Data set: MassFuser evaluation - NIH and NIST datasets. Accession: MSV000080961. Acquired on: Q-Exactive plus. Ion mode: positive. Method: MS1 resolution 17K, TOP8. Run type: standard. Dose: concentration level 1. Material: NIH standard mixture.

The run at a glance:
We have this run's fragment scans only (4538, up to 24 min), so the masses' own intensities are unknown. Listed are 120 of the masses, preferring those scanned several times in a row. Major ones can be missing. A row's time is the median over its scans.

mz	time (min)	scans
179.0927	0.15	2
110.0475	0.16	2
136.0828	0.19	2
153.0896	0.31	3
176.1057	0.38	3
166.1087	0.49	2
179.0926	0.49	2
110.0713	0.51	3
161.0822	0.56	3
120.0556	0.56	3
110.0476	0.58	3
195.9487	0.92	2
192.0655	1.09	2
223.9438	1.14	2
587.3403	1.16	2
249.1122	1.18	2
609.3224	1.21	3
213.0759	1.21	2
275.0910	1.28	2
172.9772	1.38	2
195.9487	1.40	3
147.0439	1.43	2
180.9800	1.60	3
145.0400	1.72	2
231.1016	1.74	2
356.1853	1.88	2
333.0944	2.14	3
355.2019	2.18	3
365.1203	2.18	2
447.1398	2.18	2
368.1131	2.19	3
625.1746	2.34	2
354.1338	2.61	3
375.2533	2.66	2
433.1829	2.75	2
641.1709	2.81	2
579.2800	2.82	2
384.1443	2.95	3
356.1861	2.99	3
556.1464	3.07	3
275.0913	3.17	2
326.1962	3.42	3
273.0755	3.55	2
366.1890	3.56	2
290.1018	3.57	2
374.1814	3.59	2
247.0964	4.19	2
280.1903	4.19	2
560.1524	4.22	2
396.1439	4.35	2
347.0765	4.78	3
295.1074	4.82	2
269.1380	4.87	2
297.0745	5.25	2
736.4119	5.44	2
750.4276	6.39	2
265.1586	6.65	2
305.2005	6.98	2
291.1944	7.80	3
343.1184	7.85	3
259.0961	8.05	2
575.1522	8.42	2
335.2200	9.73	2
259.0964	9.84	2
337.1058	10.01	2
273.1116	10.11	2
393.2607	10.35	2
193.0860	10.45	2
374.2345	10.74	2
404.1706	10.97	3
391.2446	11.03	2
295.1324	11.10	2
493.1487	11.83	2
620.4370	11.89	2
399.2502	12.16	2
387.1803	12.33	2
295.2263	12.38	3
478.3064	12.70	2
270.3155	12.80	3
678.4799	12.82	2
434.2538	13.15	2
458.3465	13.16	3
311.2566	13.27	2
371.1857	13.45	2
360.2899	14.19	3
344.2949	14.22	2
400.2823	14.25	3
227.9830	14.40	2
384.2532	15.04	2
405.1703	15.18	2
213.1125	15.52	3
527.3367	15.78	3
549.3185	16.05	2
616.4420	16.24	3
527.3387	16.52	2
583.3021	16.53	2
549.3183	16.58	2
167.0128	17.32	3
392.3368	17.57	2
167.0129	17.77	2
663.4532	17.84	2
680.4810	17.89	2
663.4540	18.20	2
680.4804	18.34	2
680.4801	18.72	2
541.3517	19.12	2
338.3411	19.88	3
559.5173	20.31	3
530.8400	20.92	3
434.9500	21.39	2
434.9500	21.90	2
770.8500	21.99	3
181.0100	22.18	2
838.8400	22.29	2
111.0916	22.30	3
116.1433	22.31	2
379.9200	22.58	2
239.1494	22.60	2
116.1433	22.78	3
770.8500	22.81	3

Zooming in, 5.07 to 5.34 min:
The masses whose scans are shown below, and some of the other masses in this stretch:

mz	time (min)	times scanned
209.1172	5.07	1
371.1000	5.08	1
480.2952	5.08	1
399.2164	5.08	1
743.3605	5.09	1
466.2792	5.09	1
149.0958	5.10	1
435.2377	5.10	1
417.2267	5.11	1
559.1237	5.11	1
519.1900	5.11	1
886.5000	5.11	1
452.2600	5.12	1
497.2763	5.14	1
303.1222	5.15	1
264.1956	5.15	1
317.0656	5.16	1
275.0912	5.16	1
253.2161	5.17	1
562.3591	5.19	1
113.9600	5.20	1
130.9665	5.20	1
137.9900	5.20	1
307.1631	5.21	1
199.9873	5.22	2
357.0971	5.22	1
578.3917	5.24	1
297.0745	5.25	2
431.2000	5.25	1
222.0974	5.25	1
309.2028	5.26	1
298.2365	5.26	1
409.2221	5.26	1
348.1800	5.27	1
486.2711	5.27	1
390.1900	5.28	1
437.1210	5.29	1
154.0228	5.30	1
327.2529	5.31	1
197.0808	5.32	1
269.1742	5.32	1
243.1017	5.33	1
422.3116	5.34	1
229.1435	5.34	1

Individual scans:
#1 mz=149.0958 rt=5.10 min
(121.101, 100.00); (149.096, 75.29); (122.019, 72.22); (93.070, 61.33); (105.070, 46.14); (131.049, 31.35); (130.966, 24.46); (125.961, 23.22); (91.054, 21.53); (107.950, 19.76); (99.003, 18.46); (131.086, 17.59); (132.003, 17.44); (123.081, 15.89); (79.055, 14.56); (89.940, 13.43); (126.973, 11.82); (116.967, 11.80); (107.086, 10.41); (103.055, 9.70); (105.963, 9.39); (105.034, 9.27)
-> Ion C10H13O+, likely [M+H]+ of C10H12O; structure open.
Peak formulas, by exact mass: 149.096 C10H13O+ precursor; 131.086 C10H11+ loss of H2O; 123.081 C8H11O+ loss of C2H2; 121.101 C9H13+ loss of CO; 107.086 C8H11+ loss of C2H2O; 105.070 C8H9+ loss of C2H4O; 105.034 C7H5O+ loss of C3H8; 103.055 C8H7+ loss of C2H6O; 93.070 C7H9+ loss of C3H4O; 91.054 C7H7+ loss of C3H6O; 79.055 C6H7+ loss of C4H6O
Ranked candidates for C10H12O [M+H]+: Mesitaldehyde, Cc1cc(C)c(C=O)c(C)c1: 6%; 2,4,5-trimethylbenzaldehyde, Cc1cc(C)c(C=O)cc1C: 4%; other: 90%

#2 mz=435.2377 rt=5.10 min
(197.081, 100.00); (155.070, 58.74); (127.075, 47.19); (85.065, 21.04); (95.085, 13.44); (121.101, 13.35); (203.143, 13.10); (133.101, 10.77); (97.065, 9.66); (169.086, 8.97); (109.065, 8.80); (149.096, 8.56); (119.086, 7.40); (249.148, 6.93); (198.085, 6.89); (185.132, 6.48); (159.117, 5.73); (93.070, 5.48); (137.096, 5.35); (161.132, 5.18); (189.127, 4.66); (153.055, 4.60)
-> [M+H]+ of C24H34O7; probably Verrucosidinol, COc1c(C)c(C(C)(O)C(O)C(C)=CC(C)=CC2(C)OC(C)C3(C)OC23)oc(=O)c1C or a near isomer. Likely class: Pyrans.
Peak formulas, by exact mass: 249.148 C15H21O3+ loss of C9H14O4; 203.143 C14H19O+; 197.081 C10H13O4+; 189.127 C13H17O+; 185.132 C14H17+; 169.086 C9H13O3+; 161.132 C12H17+; 159.117 C12H15+; 155.070 C8H11O3+; 153.055 C8H9O3+; 149.096 C10H13O+; 137.096 C9H13O+; 133.101 C10H13+; 127.075 C7H11O2+; 121.101 C9H13+; 119.086 C9H11+; 109.065 C7H9O+; 97.065 C6H9O+; 95.085 C7H11+; 93.070 C7H9+; 85.065 C5H9O+

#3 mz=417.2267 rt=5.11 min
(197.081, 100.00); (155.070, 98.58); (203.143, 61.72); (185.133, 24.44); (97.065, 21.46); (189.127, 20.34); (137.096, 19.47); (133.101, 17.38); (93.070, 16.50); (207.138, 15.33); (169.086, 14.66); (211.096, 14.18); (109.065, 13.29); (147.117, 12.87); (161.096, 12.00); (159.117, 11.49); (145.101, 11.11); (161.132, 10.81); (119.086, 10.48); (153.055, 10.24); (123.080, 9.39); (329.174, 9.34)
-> The ion is C24H33O6+.
Peak formulas, by exact mass: 329.174 C20H25O4+ loss of C4H8O2; 211.096 C11H15O4+; 207.138 C13H19O2+; 203.143 C14H19O+; 197.081 C10H13O4+; 189.127 C13H17O+; 185.133 C14H17+; 169.086 C9H13O3+; 161.132 C12H17+; 161.096 C11H13O+; 159.117 C12H15+; 155.070 C8H11O3+; 153.055 C8H9O3+; 147.117 C11H15+; 145.101 C11H13+; 137.096 C9H13O+; 133.101 C10H13+; 123.080 C8H11O+; 119.086 C9H11+; 109.065 C7H9O+; 97.065 C6H9O+; 93.070 C7H9+

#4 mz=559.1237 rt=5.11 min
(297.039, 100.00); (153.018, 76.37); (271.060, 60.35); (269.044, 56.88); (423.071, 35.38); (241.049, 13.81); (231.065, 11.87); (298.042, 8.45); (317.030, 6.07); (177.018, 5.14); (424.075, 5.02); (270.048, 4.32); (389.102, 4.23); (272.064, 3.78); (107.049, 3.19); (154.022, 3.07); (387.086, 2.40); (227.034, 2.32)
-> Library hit: Garcinia biflavonoid 1; C30H22O11; [M+H]+; O=C1c2c(O)cc(O)c(C3C(=O)c4c(O)cc(O)cc4OC3c3ccc(O)cc3)c2OC(c2ccc(O)cc2)C1O. Ambiguous: O=C1C(O)c2c(O)cc(O)c(C3C(=O)c4c(O)cc(O)cc4OC3c3ccc(O)cc3)c2OC1c1ccc(O)cc1 fits too.
Peak formulas, by exact mass: 423.071 C22H15O9+ loss of C8H8O2; 389.102 C23H17O6+ loss of C7H6O5; 387.086 C23H15O6+ loss of C7H8O5; 317.030 C15H9O8+; 297.039 C16H9O6+; 271.060 C15H11O5+; 269.044 C15H9O5+; 241.049 C14H9O4+; 231.065 C13H11O4+; 227.034 C13H7O4+; 177.018 C9H5O4+; 153.018 C7H5O4+; 107.049 C7H7O+

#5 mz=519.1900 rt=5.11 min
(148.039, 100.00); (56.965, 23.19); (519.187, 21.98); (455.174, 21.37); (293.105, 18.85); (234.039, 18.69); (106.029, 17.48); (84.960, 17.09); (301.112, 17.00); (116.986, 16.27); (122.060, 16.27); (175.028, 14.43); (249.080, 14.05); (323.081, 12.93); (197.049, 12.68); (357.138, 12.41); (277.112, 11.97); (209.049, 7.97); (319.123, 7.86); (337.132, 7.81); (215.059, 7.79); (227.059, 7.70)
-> Mass differences fit CH2O2 + H2O to 455.174, C6H10O5 to 357.138. Small ions: 122.060 C7H8NO+.

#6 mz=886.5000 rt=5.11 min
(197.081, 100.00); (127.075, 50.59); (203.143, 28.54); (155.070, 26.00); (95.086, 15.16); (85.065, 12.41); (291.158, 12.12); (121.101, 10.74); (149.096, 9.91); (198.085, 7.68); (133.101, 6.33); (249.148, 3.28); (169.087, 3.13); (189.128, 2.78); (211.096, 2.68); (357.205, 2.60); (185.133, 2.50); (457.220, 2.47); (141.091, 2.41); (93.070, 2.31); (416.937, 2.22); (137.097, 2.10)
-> Small ions: 155.070 C8H11O3+, 149.096 C10H13O+, 133.101 C10H13+, 127.075 C7H11O2+, 121.101 C9H13+, 95.086 C7H11+, 85.065 C5H9O+.

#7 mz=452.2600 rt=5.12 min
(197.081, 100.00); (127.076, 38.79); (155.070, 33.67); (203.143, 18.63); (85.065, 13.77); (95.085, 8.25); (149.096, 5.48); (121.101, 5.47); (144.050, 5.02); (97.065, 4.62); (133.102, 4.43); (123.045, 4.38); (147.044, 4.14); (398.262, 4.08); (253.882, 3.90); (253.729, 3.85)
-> Formula candidates: C19H38N3O9+ 0.17. Small ions: 155.070 C8H11O3+, 127.076 C7H11O2+, 121.101 C9H13+, 95.085 C7H11+, 85.065 C5H9O+.

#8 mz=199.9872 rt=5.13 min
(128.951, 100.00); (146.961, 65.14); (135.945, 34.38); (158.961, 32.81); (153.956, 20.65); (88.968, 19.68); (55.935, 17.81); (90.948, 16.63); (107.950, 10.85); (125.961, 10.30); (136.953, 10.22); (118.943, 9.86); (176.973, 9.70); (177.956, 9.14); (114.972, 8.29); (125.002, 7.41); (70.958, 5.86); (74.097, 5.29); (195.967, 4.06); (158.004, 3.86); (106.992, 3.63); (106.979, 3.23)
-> Likely inorganic or metal-containing ion.

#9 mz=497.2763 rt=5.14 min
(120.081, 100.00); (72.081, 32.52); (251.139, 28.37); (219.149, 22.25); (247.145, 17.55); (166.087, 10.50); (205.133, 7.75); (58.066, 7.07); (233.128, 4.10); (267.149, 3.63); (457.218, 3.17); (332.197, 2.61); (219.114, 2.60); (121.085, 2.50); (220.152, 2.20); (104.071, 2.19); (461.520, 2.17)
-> Formula candidates: C27H37N4O5+ 0.13. Small ions: 120.081 C8H10N+, 72.081 C4H10N+, 58.066 C3H8N+. Often a marker: 120.081 (phenylalanine immonium); isomers are possible.

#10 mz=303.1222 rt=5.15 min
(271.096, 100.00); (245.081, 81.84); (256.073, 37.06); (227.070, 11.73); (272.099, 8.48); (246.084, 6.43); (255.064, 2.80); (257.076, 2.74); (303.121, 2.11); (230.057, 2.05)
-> Formula only (level 4): C17H18O5, [M+H]+.
Peak formulas, by exact mass: 303.121 C17H19O5+ precursor; 271.096 C16H15O4+ loss of CH4O; 256.073 C15H12O4+•; 245.081 C14H13O4+ loss of C3H6O; 227.070 C14H11O3+ loss of C3H8O2

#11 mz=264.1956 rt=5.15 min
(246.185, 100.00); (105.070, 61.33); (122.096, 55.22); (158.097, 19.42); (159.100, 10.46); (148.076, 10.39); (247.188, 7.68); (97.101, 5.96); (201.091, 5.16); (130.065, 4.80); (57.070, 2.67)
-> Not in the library, but it fragments like 3-hydroxytetradecanoyl phenethylamine (CCCCCCCCCCCC(O)CC(=O)NCCc1ccccc1) offset by -84.0939 = -C6H12. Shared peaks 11, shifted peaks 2. That gives C16H25NO2 ([M+H]+). Reads as C6H12 fewer (shorter chain). The link is tentative.
Peak formulas, by exact mass: 246.185 C16H24NO+ loss of H2O; 148.076 C9H10NO+ loss of C7H16O; 130.065 C9H8N+; 122.096 C8H12N+ loss of C8H14O2; 105.070 C8H9+ loss of C8H17NO2; 97.101 C7H13+ loss of C9H13NO2; 57.070 C4H9+

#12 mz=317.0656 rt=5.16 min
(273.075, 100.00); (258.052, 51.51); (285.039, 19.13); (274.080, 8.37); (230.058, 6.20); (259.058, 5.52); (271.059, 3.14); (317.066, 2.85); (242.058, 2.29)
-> The ion is C16H13O7+.
Peak formulas, by exact mass: 317.066 C16H13O7+ precursor; 285.039 C15H9O6+ loss of CH4O; 273.075 C15H13O5+ loss of CO2; 258.052 C14H10O5+•

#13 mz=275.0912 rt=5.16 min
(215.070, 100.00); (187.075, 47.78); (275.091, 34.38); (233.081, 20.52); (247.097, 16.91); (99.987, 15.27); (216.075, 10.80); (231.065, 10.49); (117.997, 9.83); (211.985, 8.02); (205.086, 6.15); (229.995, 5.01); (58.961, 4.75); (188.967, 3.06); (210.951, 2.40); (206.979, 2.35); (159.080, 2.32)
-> Tentative composition C15H15O5+.
Peak formulas, by exact mass: 275.091 C15H15O5+ precursor; 247.097 C14H15O4+ loss of CO; 233.081 C13H13O4+ loss of C2H2O; 231.065 C13H11O4+ loss of C2H4O; 215.070 C13H11O3+ loss of C2H4O2; 205.086 C12H13O3+ loss of C3H2O2; 187.075 C12H11O2+ loss of C3H4O3

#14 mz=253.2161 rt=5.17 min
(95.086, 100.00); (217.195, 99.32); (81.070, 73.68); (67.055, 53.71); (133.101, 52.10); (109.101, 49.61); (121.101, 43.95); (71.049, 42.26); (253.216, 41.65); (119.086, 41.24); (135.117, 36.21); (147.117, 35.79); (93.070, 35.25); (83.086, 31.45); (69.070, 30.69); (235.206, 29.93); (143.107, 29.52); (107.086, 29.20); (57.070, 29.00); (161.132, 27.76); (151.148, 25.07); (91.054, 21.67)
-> The ion is C16H29O2+.
Peak formulas, by exact mass: 253.216 C16H29O2+ precursor; 235.206 C16H27O+ loss of H2O; 217.195 C16H25+ loss of 2 H2O; 151.148 C11H19+ loss of C5H10O2; 143.107 C8H15O2+ loss of C8H14; 135.117 C10H15+ loss of C6H14O2; 133.101 C10H13+; 121.101 C9H13+ loss of C7H16O2; 119.086 C9H11+; 109.101 C8H13+ loss of C8H16O2; 107.086 C8H11+ loss of C8H18O2; 95.086 C7H11+ loss of C9H18O2; 93.070 C7H9+ loss of C9H20O2; 91.054 C7H7+; 83.086 C6H11+ loss of C10H18O2; 81.070 C6H9+ loss of C10H20O2; 71.049 C4H7O+ loss of C12H22O; 69.070 C5H9+ loss of C11H20O2; 67.055 C5H7+ loss of C11H22O2; 57.070 C4H9+ loss of C12H20O2

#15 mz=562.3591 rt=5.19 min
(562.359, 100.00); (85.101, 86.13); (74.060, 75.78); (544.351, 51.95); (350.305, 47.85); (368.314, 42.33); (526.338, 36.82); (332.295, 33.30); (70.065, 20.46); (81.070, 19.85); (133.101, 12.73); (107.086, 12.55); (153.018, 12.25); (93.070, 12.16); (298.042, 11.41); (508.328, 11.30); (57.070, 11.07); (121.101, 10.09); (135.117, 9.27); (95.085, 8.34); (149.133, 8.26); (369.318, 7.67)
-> The ion is C28H52NO10+. Likely class: Carboxylic acids and derivatives.
Peak formulas, by exact mass: 562.359 C28H52NO10+ precursor; 544.351 C28H50NO9+ loss of H2O; 526.338 C28H48NO8+ loss of 2 H2O; 508.328 C28H46NO7+ loss of 3 H2O; 368.314 C22H42NO3+ loss of C6H10O7; 350.305 C22H40NO2+; 332.295 C22H38NO+; 153.018 C7H5O4+; 149.133 C11H17+; 135.117 C10H15+; 133.101 C10H13+; 121.101 C9H13+; 107.086 C8H11+; 95.085 C7H11+; 93.070 C7H9+; 85.101 C6H13+; 81.070 C6H9+; 74.060 C3H8NO+; 70.065 C4H8N+; 57.070 C4H9+
Ranked candidates for C28H51NO10 [M+H]+: CCCCC(C)C(=O)C(CC(C)CC(O)CCCCCC(O)C(O)C(C)N)OC(=O)CC(CC(=O)O)C(=O)O: 8%; CCCCC(C)C(=O)C(CC(C)CC(O)CCCCC(O)CC(O)C(C)N)OC(=O)CC(CC(=O)O)C(=O)O (in silico): 4%; CCCCC(C)C(=O)C(CC(C)CCCCCCC(O)C(O)C(O)C(C)N)OC(=O)CC(CC(=O)O)C(=O)O (in silico): 3%; other: 85%

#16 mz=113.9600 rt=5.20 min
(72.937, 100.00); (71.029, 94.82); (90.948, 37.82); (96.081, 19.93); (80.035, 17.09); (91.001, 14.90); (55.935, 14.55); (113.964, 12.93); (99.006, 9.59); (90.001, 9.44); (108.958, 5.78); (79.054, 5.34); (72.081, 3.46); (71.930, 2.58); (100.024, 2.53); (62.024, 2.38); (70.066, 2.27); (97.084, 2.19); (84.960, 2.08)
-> Unassigned.

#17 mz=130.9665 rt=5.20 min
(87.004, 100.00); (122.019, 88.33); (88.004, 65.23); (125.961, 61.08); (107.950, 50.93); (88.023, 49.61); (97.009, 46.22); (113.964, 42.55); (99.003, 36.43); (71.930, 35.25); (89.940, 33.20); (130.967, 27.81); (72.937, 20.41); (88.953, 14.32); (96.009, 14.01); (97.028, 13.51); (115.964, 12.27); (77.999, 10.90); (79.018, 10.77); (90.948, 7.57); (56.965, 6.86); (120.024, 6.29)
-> Probably not a sample metabolite as such: iron adduct ion, FeC2H5NO2+.

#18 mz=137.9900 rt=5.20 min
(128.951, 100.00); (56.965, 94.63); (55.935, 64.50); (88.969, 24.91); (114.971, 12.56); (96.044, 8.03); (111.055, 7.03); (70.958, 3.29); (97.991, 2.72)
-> Likely inorganic or metal-containing ion.

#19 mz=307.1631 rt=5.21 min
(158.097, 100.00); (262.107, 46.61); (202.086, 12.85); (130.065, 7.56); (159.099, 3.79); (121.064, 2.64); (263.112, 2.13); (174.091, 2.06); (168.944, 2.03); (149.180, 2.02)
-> The ion is C16H23N2O4+.
Peak formulas, by exact mass: 262.107 C14H16NO4+ loss of C2H7N; 202.086 C12H12NO2+ loss of C4H11NO2; 158.097 C11H12N+ loss of C5H11NO4; 130.065 C9H8N+ loss of C7H15NO4

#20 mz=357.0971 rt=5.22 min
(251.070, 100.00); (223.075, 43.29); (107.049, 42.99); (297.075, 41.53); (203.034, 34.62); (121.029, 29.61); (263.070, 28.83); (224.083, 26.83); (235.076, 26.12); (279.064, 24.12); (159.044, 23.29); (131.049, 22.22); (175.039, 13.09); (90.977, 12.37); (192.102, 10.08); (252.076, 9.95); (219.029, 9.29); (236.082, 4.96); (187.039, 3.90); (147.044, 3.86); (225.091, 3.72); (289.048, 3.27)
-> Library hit: Butyrolactone II; C19H16O7; [M+H]+; c1cc(O)ccc1CC1(C(=O)OC)OC(=O)C(O)=C1c1ccc(O)cc1. The isomer COC(=O)C1(Cc2ccc(O)cc2)OC(=O)C(=O)C1c1ccc(O)cc1 fits about as well.
Peak formulas, by exact mass: 297.075 C17H13O5+ loss of C2H4O2; 279.064 C17H11O4+ loss of C2H6O3; 263.070 C17H11O3+ loss of C2H6O4; 251.070 C16H11O3+ loss of C3H6O4; 235.076 C16H11O2+ loss of C3H6O5; 225.091 C15H13O2+ loss of C4H4O5; 224.083 C15H12O2+•; 223.075 C15H11O2+ loss of C4H6O5; 219.029 C11H7O5+ loss of C8H10O2; 203.034 C11H7O4+ loss of C8H10O3; 187.039 C11H7O3+ loss of C8H10O4; 175.039 C10H7O3+ loss of C9H10O4; 159.044 C10H7O2+ loss of C9H10O5; 131.049 C9H7O+; 121.029 C7H5O2+; 107.049 C7H7O+

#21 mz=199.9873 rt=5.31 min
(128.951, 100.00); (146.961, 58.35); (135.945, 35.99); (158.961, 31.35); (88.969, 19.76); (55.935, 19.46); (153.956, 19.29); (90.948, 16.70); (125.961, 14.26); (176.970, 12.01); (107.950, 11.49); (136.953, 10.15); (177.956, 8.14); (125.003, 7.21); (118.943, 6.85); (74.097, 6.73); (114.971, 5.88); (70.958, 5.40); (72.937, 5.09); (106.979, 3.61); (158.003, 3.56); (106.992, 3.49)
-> Likely inorganic or metal-containing ion.

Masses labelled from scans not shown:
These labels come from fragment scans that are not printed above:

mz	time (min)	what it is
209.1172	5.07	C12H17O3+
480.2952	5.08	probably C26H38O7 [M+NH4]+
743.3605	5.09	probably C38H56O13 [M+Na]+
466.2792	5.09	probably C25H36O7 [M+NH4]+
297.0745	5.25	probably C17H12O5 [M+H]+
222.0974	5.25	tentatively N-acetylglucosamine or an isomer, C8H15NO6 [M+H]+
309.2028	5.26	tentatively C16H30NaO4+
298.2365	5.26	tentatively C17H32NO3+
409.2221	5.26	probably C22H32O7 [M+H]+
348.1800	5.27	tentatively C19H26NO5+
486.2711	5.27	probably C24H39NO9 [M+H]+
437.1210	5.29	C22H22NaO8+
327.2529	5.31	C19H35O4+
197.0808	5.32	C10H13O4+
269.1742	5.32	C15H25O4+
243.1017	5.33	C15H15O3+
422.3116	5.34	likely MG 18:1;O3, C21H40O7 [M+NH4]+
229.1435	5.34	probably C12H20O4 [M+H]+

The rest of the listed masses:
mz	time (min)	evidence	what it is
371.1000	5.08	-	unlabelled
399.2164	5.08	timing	probably [M+H-2H2O]+ of the molecule that gives 435.2377 (likely Verrucosidinol or an isomer)
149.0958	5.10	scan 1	probably C10H12O [M+H]+
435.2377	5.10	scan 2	likely Verrucosidinol or an isomer, C24H34O7 [M+H]+
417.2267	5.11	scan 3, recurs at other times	C24H33O6+ (perhaps background, or a peak's tail)
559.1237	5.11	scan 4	putatively Garcinia biflavonoid 1 or an isomer, C30H22O11 [M+H]+
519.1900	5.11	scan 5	unlabelled
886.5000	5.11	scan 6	unlabelled
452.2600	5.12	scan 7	unlabelled
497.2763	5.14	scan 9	unlabelled
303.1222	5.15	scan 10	probably C17H18O5 [M+H]+
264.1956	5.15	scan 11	probably C16H25NO2 [M+H]+
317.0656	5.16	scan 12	C16H13O7+
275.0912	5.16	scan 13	tentatively C15H15O5+
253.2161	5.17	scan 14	C16H29O2+
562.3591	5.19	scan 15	C28H52NO10+
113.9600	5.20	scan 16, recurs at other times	unlabelled (perhaps background, or a peak's tail)
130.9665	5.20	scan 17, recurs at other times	probably an iron adduct ion (perhaps background, or a peak's tail)
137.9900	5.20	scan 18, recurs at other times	probably an inorganic or metal-containing ion (perhaps background, or a peak's tail)
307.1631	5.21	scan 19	C16H23N2O4+
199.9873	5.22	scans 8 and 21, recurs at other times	probably an inorganic or metal-containing ion (perhaps background, or a peak's tail)
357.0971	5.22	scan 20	putatively Butyrolactone II or an isomer, C19H16O7 [M+H]+
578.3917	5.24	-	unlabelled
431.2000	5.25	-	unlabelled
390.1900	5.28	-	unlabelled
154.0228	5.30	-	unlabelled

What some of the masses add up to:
- At 5.10 min, 2 masses probably come from one molecule, likely Verrucosidinol or an isomer (C24H34O7): 435.2377 [M+H]+ and 399.2164 [M+H-2H2O]+.